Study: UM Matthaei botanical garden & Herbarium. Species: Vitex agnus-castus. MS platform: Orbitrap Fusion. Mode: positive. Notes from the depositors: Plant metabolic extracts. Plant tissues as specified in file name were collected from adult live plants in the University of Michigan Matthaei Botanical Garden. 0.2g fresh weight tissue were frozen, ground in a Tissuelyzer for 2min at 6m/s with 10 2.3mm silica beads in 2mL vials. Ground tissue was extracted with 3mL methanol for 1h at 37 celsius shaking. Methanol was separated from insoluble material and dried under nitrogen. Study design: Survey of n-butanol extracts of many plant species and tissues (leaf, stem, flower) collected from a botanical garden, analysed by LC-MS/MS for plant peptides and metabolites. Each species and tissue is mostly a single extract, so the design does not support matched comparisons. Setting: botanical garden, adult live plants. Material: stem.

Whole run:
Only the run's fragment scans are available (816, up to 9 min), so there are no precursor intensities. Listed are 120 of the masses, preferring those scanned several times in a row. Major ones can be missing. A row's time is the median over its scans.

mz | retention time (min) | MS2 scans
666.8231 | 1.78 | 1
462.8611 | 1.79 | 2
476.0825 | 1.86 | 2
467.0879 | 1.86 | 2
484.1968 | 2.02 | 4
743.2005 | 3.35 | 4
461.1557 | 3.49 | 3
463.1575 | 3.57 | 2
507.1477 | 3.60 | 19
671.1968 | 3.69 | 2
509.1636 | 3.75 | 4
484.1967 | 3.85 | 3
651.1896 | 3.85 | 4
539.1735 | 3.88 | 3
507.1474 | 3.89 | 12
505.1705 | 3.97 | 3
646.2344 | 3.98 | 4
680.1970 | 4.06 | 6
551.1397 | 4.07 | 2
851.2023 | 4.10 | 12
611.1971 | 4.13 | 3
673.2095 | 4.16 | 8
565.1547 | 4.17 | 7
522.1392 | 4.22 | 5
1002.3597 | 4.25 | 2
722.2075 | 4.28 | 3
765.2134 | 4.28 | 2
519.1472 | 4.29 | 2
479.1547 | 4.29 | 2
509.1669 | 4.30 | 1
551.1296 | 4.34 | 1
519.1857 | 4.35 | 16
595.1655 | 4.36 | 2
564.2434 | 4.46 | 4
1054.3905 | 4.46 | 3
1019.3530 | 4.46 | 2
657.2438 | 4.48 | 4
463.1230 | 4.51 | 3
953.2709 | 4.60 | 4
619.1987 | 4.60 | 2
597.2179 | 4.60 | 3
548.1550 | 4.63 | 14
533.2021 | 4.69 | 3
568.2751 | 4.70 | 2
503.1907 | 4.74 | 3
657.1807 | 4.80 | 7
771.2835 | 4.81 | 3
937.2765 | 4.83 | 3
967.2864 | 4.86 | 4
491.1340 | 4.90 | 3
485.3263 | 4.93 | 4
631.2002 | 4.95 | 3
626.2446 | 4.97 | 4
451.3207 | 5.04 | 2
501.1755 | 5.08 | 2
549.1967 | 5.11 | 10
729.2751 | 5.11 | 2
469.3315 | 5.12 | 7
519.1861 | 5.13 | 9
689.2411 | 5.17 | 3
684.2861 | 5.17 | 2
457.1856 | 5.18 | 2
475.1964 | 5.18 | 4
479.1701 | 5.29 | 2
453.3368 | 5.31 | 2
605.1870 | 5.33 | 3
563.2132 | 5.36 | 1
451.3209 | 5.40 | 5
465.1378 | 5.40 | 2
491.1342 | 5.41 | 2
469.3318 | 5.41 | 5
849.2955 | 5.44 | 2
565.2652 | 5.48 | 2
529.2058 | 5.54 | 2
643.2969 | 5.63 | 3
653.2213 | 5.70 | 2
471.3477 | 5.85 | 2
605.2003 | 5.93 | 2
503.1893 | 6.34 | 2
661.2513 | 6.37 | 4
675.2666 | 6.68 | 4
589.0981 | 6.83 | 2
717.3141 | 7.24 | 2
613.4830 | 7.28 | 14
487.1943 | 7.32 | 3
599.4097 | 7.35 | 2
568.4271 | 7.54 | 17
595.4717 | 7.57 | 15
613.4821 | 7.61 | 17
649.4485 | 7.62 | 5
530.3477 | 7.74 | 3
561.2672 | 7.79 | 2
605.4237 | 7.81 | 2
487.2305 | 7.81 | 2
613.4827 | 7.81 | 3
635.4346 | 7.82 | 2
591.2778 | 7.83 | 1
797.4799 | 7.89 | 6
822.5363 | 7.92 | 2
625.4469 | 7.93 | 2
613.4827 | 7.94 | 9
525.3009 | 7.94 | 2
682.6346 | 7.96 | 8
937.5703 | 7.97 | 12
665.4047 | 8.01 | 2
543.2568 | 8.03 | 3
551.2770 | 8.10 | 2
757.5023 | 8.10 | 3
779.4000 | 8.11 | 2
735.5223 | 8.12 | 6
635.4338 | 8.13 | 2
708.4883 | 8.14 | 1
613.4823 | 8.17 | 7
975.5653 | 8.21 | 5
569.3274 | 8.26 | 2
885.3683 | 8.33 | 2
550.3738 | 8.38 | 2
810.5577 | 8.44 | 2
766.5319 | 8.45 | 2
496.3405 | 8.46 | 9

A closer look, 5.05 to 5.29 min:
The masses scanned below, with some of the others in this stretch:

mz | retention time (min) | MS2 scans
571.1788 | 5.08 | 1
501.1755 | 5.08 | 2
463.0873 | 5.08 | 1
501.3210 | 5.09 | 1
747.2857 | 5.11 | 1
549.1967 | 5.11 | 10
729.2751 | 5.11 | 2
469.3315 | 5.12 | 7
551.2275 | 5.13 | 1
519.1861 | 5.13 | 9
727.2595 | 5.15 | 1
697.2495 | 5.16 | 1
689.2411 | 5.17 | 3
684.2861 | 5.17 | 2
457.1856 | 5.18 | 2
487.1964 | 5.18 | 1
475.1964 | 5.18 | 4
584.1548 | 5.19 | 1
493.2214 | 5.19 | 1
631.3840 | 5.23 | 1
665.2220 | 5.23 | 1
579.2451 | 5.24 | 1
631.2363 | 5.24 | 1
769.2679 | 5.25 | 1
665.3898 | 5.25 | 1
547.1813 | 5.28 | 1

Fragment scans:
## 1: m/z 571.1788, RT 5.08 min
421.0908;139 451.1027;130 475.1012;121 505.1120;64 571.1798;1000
Ion formula probably C27H32NaO12+.
Assigned peaks:
- 421.0908: C21H18NaO8+
- 571.1798: precursor

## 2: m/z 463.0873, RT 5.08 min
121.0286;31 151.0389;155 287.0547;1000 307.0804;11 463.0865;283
Likely formula C21H18O12 ([M+H]+, ion C21H19O12+).
Assigned peaks:
- 151.0389: C8H7O3+
- 287.0547: C15H11O6+
- 463.0865: precursor

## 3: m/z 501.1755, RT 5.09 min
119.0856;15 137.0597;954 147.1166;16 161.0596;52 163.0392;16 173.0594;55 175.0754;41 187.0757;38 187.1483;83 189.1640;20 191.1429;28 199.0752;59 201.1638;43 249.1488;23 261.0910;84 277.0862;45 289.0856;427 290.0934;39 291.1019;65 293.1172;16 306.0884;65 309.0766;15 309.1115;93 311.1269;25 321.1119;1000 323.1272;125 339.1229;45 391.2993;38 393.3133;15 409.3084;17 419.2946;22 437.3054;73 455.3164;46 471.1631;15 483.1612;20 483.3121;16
Ion formula probably C26H29O10+. This scan alone may not settle the call.
Assigned peaks:
- 137.0597: C8H9O2+
- 161.0596: C10H9O2+
- 173.0594: C11H9O2+
- 175.0754: C11H11O2+
- 187.1483: C14H19+
- 199.0752: C13H11O2+
- 201.1638: C15H21+
- 261.0910: C18H13O2+
- 277.0862: C18H13O3+
- 289.0856: C19H13O3+
- 291.1019: C19H15O3+
- 309.1115: C19H17O4+
- 321.1119: C20H17O4+
- 323.1272: C20H19O4+
- 339.1229: C20H19O5+

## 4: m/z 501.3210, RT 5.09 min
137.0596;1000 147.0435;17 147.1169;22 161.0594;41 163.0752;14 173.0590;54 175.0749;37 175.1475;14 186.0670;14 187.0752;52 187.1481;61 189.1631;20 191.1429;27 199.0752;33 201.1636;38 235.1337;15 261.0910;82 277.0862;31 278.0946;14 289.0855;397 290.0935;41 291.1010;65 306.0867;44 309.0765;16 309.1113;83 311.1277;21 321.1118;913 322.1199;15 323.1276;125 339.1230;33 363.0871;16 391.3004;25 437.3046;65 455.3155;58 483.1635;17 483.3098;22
Ion formula C30H45O6+; adduct and structure open. Some main peaks are unassigned, so the spectrum may be mixed.

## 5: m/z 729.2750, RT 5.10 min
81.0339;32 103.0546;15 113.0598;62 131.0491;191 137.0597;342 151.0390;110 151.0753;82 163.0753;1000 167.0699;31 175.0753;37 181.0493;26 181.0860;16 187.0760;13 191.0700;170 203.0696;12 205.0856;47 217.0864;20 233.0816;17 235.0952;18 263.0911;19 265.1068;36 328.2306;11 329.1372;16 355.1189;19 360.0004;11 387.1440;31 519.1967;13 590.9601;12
Ion formula probably C37H45O15+.
Assigned peaks:
- 113.0598: C6H9O2+
- 131.0491: C9H7O+
- 137.0597: C8H9O2+
- 151.0390: C8H7O3+
- 151.0753: C9H11O2+
- 163.0753: C10H11O2+
- 191.0700: C11H11O3+
- 205.0856: C12H13O3+

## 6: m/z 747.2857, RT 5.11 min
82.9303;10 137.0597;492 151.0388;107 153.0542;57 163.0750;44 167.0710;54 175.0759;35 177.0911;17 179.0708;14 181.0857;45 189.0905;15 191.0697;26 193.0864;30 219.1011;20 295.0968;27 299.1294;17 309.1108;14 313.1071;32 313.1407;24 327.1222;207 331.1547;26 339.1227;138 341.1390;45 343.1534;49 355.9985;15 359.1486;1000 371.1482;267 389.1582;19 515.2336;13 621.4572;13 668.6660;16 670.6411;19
Ion formula probably C37H47O16+.
Assigned peaks:
- 137.0597: C8H9O2+
- 151.0388: C8H7O3+
- 153.0542: C8H9O3+
- 163.0750: C10H11O2+
- 167.0710: C9H11O3+
- 181.0857: C10H13O3+
- 327.1222: C19H19O5+
- 339.1227: C20H19O5+
- 341.1390: C20H21O5+
- 343.1534: C20H23O5+
- 359.1486: C20H23O6+
- 371.1482: C21H23O6+

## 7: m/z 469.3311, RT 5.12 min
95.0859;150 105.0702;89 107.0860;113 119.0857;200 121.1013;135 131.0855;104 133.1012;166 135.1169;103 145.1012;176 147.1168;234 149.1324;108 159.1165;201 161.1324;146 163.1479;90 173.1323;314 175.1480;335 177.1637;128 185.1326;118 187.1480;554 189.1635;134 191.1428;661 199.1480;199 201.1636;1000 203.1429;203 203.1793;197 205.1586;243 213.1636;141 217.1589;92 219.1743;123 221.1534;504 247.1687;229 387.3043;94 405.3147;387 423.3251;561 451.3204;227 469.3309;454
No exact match. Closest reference: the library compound, C=C(C)C1CCC2(C(=O)O)CCC3(C)C(CCC4C5(C)CCC(=O)C(C)(C)C5C(O)CC43C)C12 ([M+H]+ 471.3469), shifted by -2.0157 (-H2). Likely C30H44O4, observed as [M+H]+. The formula is firmer than the structure.
Assigned peaks:
- 95.0859: C7H11+
- 105.0702: C8H9+
- 107.0860: C8H11+
- 119.0857: C9H11+
- 121.1013: C9H13+
- 131.0855: C10H11+
- 133.1012: C10H13+
- 135.1169: C10H15+
- 145.1012: C11H13+
- 147.1168: C11H15+
- 149.1324: C11H17+
- 159.1165: C12H15+
- 161.1324: C12H17+
- 163.1479: C12H19+
- 173.1323: C13H17+
- 175.1480: C13H19+
- 177.1637: C13H21+
- 185.1326: C14H17+
- 187.1480: C14H19+
- 189.1635: C14H21+
- 191.1428: C13H19O+
- 199.1480: C15H19+
- 201.1636: C15H21+
- 203.1429: C14H19O+
- 203.1793: C15H23+
- 205.1586: C14H21O+
- 213.1636: C16H21+
- 217.1589: C15H21O+
- 219.1743: C15H23O+
- 387.3043: C29H39+
- 405.3147: C29H41O+ (loss of CH2O2 + H2O)
- 451.3204: C30H43O3+ (loss of H2O)
- 469.3309: precursor

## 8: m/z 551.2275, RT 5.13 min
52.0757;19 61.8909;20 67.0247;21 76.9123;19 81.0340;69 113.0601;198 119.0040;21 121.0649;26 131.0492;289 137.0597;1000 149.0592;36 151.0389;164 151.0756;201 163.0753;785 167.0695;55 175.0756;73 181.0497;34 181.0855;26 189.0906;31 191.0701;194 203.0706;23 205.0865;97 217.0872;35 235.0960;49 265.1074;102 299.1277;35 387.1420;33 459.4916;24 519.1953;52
Ion formula probably C31H35O9+.
Assigned peaks:
- 81.0340: C5H5O+
- 113.0601: C6H9O2+
- 131.0492: C9H7O+
- 137.0597: C8H9O2+
- 151.0389: C8H7O3+
- 151.0756: C9H11O2+
- 163.0753: C10H11O2+
- 167.0695: C9H11O3+
- 175.0756: C11H11O2+
- 191.0701: C11H11O3+
- 205.0865: C12H13O3+
- 235.0960: C13H15O4+
- 265.1074: C14H17O5+

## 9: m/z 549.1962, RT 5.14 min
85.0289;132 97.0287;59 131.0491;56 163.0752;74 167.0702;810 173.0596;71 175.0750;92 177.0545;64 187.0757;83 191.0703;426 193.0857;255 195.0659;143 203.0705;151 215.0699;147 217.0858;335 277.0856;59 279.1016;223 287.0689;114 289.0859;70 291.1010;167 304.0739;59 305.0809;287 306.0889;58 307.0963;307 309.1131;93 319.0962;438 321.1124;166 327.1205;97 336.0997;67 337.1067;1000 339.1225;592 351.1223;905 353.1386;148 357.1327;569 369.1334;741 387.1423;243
Tentatively COc1cc(C2Oc3c(OC)cc(C=CC=O)cc3C2COC2OC(CO)C(O)C(O)C2O)cc(OC)c1O or a related isomer (C27H32O12, [M+H]+). Likely class: 2-arylbenzofuran flavonoids.
Chance of each structure for C27H32O12 [M+H]+:
- 0.29 COc1cc(C2Oc3c(OC)cc(C=CC=O)cc3C2COC2OC(CO)C(O)C(O)C2O)cc(OC)c1O
- 0.71 not listed
Assigned peaks:
- 85.0289: C4H5O2+
- 97.0287: C5H5O2+
- 131.0491: C9H7O+
- 163.0752: C10H11O2+
- 167.0702: C9H11O3+
- 173.0596: C11H9O2+
- 175.0750: C11H11O2+
- 177.0545: C10H9O3+
- 187.0757: C12H11O2+
- 191.0703: C11H11O3+
- 193.0857: C11H13O3+
- 195.0659: C10H11O4+
- 203.0705: C12H11O3+
- 215.0699: C13H11O3+
- 217.0858: C13H13O3+
- 277.0856: C18H13O3+
- 279.1016: C18H15O3+
- 289.0859: C19H13O3+
- 291.1010: C19H15O3+
- 307.0963: C19H15O4+
- 309.1131: C19H17O4+
- 321.1124: C20H17O4+
- 337.1067: C20H17O5+
- 339.1225: C20H19O5+
- 351.1223: C21H19O5+
- 353.1386: C21H21O5+
- 357.1327: C20H21O6+
- 369.1334: C21H21O6+
- 387.1423: C21H23O7+

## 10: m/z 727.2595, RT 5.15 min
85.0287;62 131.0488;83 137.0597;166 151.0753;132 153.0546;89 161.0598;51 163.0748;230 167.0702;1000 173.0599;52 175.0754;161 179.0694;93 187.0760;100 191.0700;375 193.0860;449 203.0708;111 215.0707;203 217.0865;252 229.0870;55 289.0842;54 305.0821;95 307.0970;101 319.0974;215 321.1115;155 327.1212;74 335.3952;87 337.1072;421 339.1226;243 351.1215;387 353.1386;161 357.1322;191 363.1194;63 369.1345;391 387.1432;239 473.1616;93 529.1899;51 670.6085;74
Ion formula C37H43O15+; adduct and structure open.
Assigned peaks:
- 85.0287: C4H5O2+
- 131.0488: C9H7O+
- 137.0597: C8H9O2+
- 151.0753: C9H11O2+
- 153.0546: C8H9O3+
- 161.0598: C10H9O2+
- 163.0748: C10H11O2+
- 167.0702: C9H11O3+
- 173.0599: C11H9O2+
- 175.0754: C11H11O2+
- 187.0760: C12H11O2+
- 191.0700: C11H11O3+
- 193.0860: C11H13O3+
- 203.0708: C12H11O3+
- 215.0707: C13H11O3+
- 217.0865: C13H13O3+
- 229.0870: C14H13O3+
- 305.0821: C19H13O4+
- 307.0970: C19H15O4+
- 319.0974: C20H15O4+
- 321.1115: C20H17O4+
- 337.1072: C20H17O5+
- 339.1226: C20H19O5+
- 351.1215: C21H19O5+
- 353.1386: C21H21O5+
- 357.1322: C20H21O6+
- 369.1345: C21H21O6+
- 387.1432: C21H23O7+
- 473.1616: C28H25O7+
- 529.1899: C24H33O13+

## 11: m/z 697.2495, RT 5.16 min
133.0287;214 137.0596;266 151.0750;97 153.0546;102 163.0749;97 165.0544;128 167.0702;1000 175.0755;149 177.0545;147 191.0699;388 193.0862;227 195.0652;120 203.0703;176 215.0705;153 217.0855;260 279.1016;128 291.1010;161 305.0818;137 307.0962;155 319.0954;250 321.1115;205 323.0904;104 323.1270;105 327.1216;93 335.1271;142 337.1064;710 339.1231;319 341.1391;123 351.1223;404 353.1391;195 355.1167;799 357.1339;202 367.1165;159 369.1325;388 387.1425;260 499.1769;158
Candidate ion formulas, none certain: C36H41O14+, score 0.54. The first would be C36H40O14 as [M+H]+. Under C36H41O14+: peaks explained: 499.1769 C30H27O7+, 387.1425 C21H23O7+, 369.1325 C21H21O6+, 367.1165 C21H19O6+, 357.1339 C20H21O6+, 355.1167 C20H19O6+, 353.1391 C21H21O5+, 351.1223 C21H19O5+, 341.1391 C20H21O5+, 339.1231 C20H19O5+, 337.1064 C20H17O5+, 335.1271 C21H19O4+, 327.1216 C19H19O5+, 323.1270 C20H19O4+, 323.0904 C19H15O5+, 321.1115 C20H17O4+, 319.0954 C20H15O4+, 307.0962 C19H15O4+, 305.0818 C19H13O4+, 291.1010 C19H15O3+, 279.1016 C18H15O3+, 217.0855 C13H13O3+, 215.0705 C13H11O3+, 203.0703 C12H11O3+, 195.0652 C10H11O4+, 193.0862 C11H13O3+, 191.0699 C11H11O3+, 177.0545 C10H9O3+, 175.0755 C11H11O2+, 167.0702 C9H11O3+, 165.0544 C9H9O3+, 163.0749 C10H11O2+, 153.0546 C8H9O3+, 151.0750 C9H11O2+, 137.0596 C8H9O2+, 133.0287 C8H5O2+.

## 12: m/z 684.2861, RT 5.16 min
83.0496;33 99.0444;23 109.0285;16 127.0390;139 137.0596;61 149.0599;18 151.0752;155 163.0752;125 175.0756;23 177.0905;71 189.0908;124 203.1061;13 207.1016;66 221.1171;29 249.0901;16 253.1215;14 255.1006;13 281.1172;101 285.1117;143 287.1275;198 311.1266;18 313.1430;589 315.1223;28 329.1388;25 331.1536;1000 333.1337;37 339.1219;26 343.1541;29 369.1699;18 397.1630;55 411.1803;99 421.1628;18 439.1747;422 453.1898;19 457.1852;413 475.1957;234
Likely formula C32H42O15 ([M+NH4]+, ion C32H46NO15+).
Assigned peaks:
- 127.0390: C6H7O3+
- 137.0596: C8H9O2+
- 151.0752: C9H11O2+
- 163.0752: C10H11O2+
- 177.0905: C11H13O2+
- 189.0908: C12H13O2+
- 207.1016: C12H15O3+
- 281.1172: C18H17O3+
- 285.1117: C17H17O4+
- 287.1275: C17H19O4+
- 313.1430: C19H21O4+
- 331.1536: C19H23O5+
- 397.1630: C23H25O6+
- 411.1803: C24H27O6+
- 457.1852: C25H29O8+
- 475.1957: C25H31O9+

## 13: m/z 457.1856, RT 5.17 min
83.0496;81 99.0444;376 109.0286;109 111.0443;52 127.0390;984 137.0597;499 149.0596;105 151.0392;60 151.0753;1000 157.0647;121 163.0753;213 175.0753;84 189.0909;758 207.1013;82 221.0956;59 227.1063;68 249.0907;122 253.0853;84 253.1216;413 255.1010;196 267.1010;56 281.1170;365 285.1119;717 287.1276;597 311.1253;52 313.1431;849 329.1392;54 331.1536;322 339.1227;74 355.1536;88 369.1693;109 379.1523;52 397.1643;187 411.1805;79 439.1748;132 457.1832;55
Ion formula C25H29O8+; adduct and structure open.
Assigned peaks:
- 83.0496: C5H7O+
- 99.0444: C5H7O2+
- 109.0286: C6H5O2+
- 111.0443: C6H7O2+
- 127.0390: C6H7O3+
- 137.0597: C8H9O2+
- 149.0596: C9H9O2+
- 151.0392: C8H7O3+
- 151.0753: C9H11O2+
- 157.0647: C11H9O+
- 163.0753: C10H11O2+
- 175.0753: C11H11O2+
- 189.0909: C12H13O2+
- 207.1013: C12H15O3+
- 221.0956: C16H13O+
- 227.1063: C15H15O2+
- 249.0907: C17H13O2+
- 253.0853: C16H13O3+
- 253.1216: C17H17O2+
- 255.1010: C16H15O3+
- 267.1010: C17H15O3+
- 281.1170: C18H17O3+
- 285.1119: C17H17O4+
- 287.1276: C17H19O4+
- 313.1431: C19H21O4+
- 329.1392: C19H21O5+
- 331.1536: C19H23O5+
- 339.1227: C20H19O5+
- 355.1536: C21H23O5+
- 369.1693: C22H25O5+ (loss of C3H4O3)
- 397.1643: C23H25O6+ (loss of C2H4O2)
- 411.1805: C24H27O6+ (loss of CH2O2)
- 439.1748: C25H27O7+ (loss of H2O)
- 457.1832: precursor

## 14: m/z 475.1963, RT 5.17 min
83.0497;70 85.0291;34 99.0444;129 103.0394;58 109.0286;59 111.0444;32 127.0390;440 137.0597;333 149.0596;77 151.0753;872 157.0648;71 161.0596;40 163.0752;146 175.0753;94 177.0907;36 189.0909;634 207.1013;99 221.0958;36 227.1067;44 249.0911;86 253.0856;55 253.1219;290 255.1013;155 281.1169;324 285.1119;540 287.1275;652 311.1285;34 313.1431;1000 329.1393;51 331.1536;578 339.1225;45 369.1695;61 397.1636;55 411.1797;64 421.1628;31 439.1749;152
Ion formula C25H31O9+; adduct and structure open.
Assigned peaks:
- 83.0497: C5H7O+
- 99.0444: C5H7O2+
- 103.0394: C4H7O3+
- 109.0286: C6H5O2+
- 127.0390: C6H7O3+
- 137.0597: C8H9O2+
- 149.0596: C9H9O2+
- 151.0753: C9H11O2+
- 157.0648: C11H9O+
- 163.0752: C10H11O2+
- 175.0753: C11H11O2+
- 189.0909: C12H13O2+
- 207.1013: C12H15O3+
- 227.1067: C15H15O2+
- 249.0911: C17H13O2+
- 253.0856: C16H13O3+
- 253.1219: C17H17O2+
- 255.1013: C16H15O3+
- 281.1169: C18H17O3+
- 285.1119: C17H17O4+
- 287.1275: C17H19O4+
- 313.1431: C19H21O4+
- 329.1393: C19H21O5+
- 331.1536: C19H23O5+
- 339.1225: C20H19O5+
- 369.1695: C22H25O5+
- 397.1636: C23H25O6+ (loss of C2H6O3)
- 411.1797: C24H27O6+ (loss of CH2O2 + H2O)
- 439.1749: C25H27O7+ (loss of 2 H2O)

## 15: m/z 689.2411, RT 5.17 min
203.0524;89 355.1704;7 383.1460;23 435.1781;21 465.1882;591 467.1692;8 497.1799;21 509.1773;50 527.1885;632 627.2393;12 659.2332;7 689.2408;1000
Comes out with scan 12, and together they fit one molecule, C32H42O15, as [M+NH4]+ there and [M+Na]+ here. So this ion is probably C32H42NaO15+.
Assigned peaks:
- 203.0524: C6H12NaO6+
- 465.1882: C25H30NaO7+
- 509.1773: C26H30NaO9+
- 527.1885: C26H32NaO10+
- 689.2408: precursor

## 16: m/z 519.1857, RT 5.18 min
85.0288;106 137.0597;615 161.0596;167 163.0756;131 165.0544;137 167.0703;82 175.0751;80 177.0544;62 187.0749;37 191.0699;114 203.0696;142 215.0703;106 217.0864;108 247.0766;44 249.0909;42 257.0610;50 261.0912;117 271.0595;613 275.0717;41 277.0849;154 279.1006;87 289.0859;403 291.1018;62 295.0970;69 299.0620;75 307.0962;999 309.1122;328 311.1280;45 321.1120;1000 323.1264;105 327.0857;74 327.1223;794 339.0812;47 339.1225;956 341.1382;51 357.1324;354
Ion formula C26H31O11+; adduct and structure open.
Assigned peaks:
- 85.0288: C4H5O2+
- 137.0597: C8H9O2+
- 161.0596: C10H9O2+
- 163.0756: C10H11O2+
- 165.0544: C9H9O3+
- 167.0703: C9H11O3+
- 175.0751: C11H11O2+
- 177.0544: C10H9O3+
- 191.0699: C11H11O3+
- 203.0696: C12H11O3+
- 215.0703: C13H11O3+
- 217.0864: C13H13O3+
- 247.0766: C17H11O2+
- 249.0909: C17H13O2+
- 261.0912: C18H13O2+
- 271.0595: C15H11O5+
- 275.0717: C18H11O3+
- 277.0849: C18H13O3+
- 279.1006: C18H15O3+
- 291.1018: C19H15O3+
- 295.0970: C18H15O4+
- 299.0620: C9H15O11+
- 307.0962: C19H15O4+
- 309.1122: C19H17O4+
- 311.1280: C19H19O4+
- 321.1120: C20H17O4+
- 323.1264: C20H19O4+
- 327.0857: C18H15O6+
- 327.1223: C19H19O5+
- 339.1225: C20H19O5+
- 341.1382: C20H21O5+
- 357.1324: C20H21O6+

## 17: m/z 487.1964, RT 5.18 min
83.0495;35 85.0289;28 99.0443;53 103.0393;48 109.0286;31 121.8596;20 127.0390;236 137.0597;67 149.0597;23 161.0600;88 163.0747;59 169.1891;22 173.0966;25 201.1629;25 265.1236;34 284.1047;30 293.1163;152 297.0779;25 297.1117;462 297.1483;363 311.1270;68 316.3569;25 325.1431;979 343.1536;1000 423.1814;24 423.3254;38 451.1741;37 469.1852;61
Ion formula C26H31O9+; adduct and structure open.
Assigned peaks:
- 99.0443: C5H7O2+
- 103.0393: C4H7O3+
- 127.0390: C6H7O3+
- 137.0597: C8H9O2+
- 161.0600: C10H9O2+
- 163.0747: C10H11O2+
- 293.1163: C19H17O3+
- 297.1117: C18H17O4+
- 297.1483: C19H21O3+
- 311.1270: C19H19O4+
- 325.1431: C20H21O4+
- 343.1536: C20H23O5+
- 469.1852: C26H29O8+ (loss of H2O)

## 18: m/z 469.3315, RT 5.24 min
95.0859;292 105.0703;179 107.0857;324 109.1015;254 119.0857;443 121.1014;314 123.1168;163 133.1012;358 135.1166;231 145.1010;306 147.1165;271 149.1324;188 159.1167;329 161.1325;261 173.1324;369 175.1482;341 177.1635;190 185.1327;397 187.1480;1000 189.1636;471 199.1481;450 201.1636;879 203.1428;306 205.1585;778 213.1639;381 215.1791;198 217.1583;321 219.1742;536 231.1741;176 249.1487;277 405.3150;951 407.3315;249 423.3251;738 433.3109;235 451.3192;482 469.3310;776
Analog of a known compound (C=C(C)C1CCC2(C(=O)O)CCC3(C)C(CCC4C5(C)CCC(=O)C(C)(C)C5C(O)CC43C)C12); mass difference -2.0157, -H2. So [M+H]+ of C30H44O4. The formula is firmer than the structure.
Assigned peaks:
- 95.0859: C7H11+
- 105.0703: C8H9+
- 107.0857: C8H11+
- 109.1015: C8H13+
- 119.0857: C9H11+
- 121.1014: C9H13+
- 123.1168: C9H15+
- 133.1012: C10H13+
- 135.1166: C10H15+
- 145.1010: C11H13+
- 147.1165: C11H15+
- 149.1324: C11H17+
- 159.1167: C12H15+
- 161.1325: C12H17+
- 173.1324: C13H17+
- 175.1482: C13H19+
- 177.1635: C13H21+
- 185.1327: C14H17+
- 187.1480: C14H19+
- 189.1636: C14H21+
- 199.1481: C15H19+
- 201.1636: C15H21+
- 203.1428: C14H19O+
- 205.1585: C14H21O+
- 213.1639: C16H21+
- 215.1791: C16H23+
- 217.1583: C15H21O+
- 219.1742: C15H23O+
- 231.1741: C16H23O+
- 405.3150: C29H41O+ (loss of CH2O2 + H2O)
- 407.3315: C29H43O+ (loss of CH2O3)
- 433.3109: C30H41O2+ (loss of 2 H2O)
- 451.3192: C30H43O3+ (loss of H2O)
- 469.3310: precursor

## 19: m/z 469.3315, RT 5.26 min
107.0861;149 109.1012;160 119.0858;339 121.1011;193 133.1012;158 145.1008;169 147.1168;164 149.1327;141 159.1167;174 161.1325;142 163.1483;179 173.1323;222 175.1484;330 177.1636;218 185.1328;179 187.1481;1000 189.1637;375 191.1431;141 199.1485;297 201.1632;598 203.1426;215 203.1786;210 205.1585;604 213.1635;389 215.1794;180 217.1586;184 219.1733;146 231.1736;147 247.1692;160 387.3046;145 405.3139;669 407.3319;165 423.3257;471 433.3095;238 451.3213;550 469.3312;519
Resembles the [M+H]+ spectrum of a known compound (C=C(C)C1CCC2(C(=O)O)CCC3(C)C(CCC4C5(C)CCC(=O)C(C)(C)C5C(O)CC43C)C12, m/z 471.3469); the precursor differs by -H2. That gives C30H44O4 ([M+H]+). Treat the relationship as a lead only.
Assigned peaks:
- 107.0861: C8H11+
- 109.1012: C8H13+
- 119.0858: C9H11+
- 121.1011: C9H13+
- 133.1012: C10H13+
- 145.1008: C11H13+
- 147.1168: C11H15+
- 149.1327: C11H17+
- 159.1167: C12H15+
- 161.1325: C12H17+
- 163.1483: C12H19+
- 173.1323: C13H17+
- 175.1484: C13H19+
- 177.1636: C13H21+
- 185.1328: C14H17+
- 187.1481: C14H19+
- 189.1637: C14H21+
- 191.1431: C13H19O+
- 199.1485: C15H19+
- 201.1632: C15H21+
- 203.1426: C14H19O+
- 203.1786: C15H23+
- 205.1585: C14H21O+
- 213.1635: C16H21+
- 215.1794: C16H23+
- 217.1586: C15H21O+
- 231.1736: C16H23O+
- 387.3046: C29H39+
- 405.3139: C29H41O+ (loss of CH2O2 + H2O)
- 407.3319: C29H43O+ (loss of CH2O3)
- 433.3095: C30H41O2+ (loss of 2 H2O)
- 451.3213: C30H43O3+ (loss of H2O)
- 469.3312: precursor

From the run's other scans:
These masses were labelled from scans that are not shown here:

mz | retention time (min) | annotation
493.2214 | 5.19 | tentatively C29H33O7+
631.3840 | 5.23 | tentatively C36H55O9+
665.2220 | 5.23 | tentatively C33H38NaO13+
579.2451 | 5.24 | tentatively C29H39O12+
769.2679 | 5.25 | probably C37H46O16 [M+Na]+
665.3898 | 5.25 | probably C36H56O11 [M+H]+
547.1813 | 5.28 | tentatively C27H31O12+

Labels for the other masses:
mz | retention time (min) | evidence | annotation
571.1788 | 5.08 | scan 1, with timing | probably [M+Na]+ of the molecule that gives 549.1967 (C27H32O12)
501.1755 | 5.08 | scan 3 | tentatively C26H29O10+
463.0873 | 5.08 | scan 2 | probably C21H18O12 [M+H]+
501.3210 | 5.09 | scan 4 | probably C30H45O6+ (the spectrum may be mixed)
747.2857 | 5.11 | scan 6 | tentatively C37H47O16+
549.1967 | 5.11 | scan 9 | tentatively COc1cc(C2Oc3c(OC)cc(C=CC=O)cc3C2COC2OC(CO)C(O)C(O)C2O)cc(OC)c1O or an isomer, C27H32O12 [M+H]+
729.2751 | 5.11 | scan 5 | tentatively C37H45O15+
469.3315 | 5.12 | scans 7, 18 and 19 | probably C30H44O4 [M+H]+
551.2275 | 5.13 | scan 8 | tentatively C31H35O9+
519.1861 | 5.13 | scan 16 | C26H31O11+
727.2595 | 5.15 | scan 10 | C37H43O15+
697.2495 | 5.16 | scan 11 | unknown
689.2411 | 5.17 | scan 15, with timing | probably [M+Na]+ of the molecule that gives 684.2861 (C32H42O15)
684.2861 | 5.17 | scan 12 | probably C32H42O15 [M+NH4]+
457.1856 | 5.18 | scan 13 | C25H29O8+
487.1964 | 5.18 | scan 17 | C26H31O9+
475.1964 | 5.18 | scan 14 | C25H31O9+
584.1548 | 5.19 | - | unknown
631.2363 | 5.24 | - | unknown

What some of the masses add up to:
- At 5.11 min, 2 masses probably come from one molecule, tentatively COc1cc(C2Oc3c(OC)cc(C=CC=O)cc3C2COC2OC(CO)C(O)C(O)C2O)cc(OC)c1O or an isomer (C27H32O12): 549.1967 [M+H]+ and 571.1788 [M+Na]+.
- At 5.17 min, 2 masses probably come from one molecule, C32H42O15: 684.2861 [M+NH4]+ and 689.2411 [M+Na]+.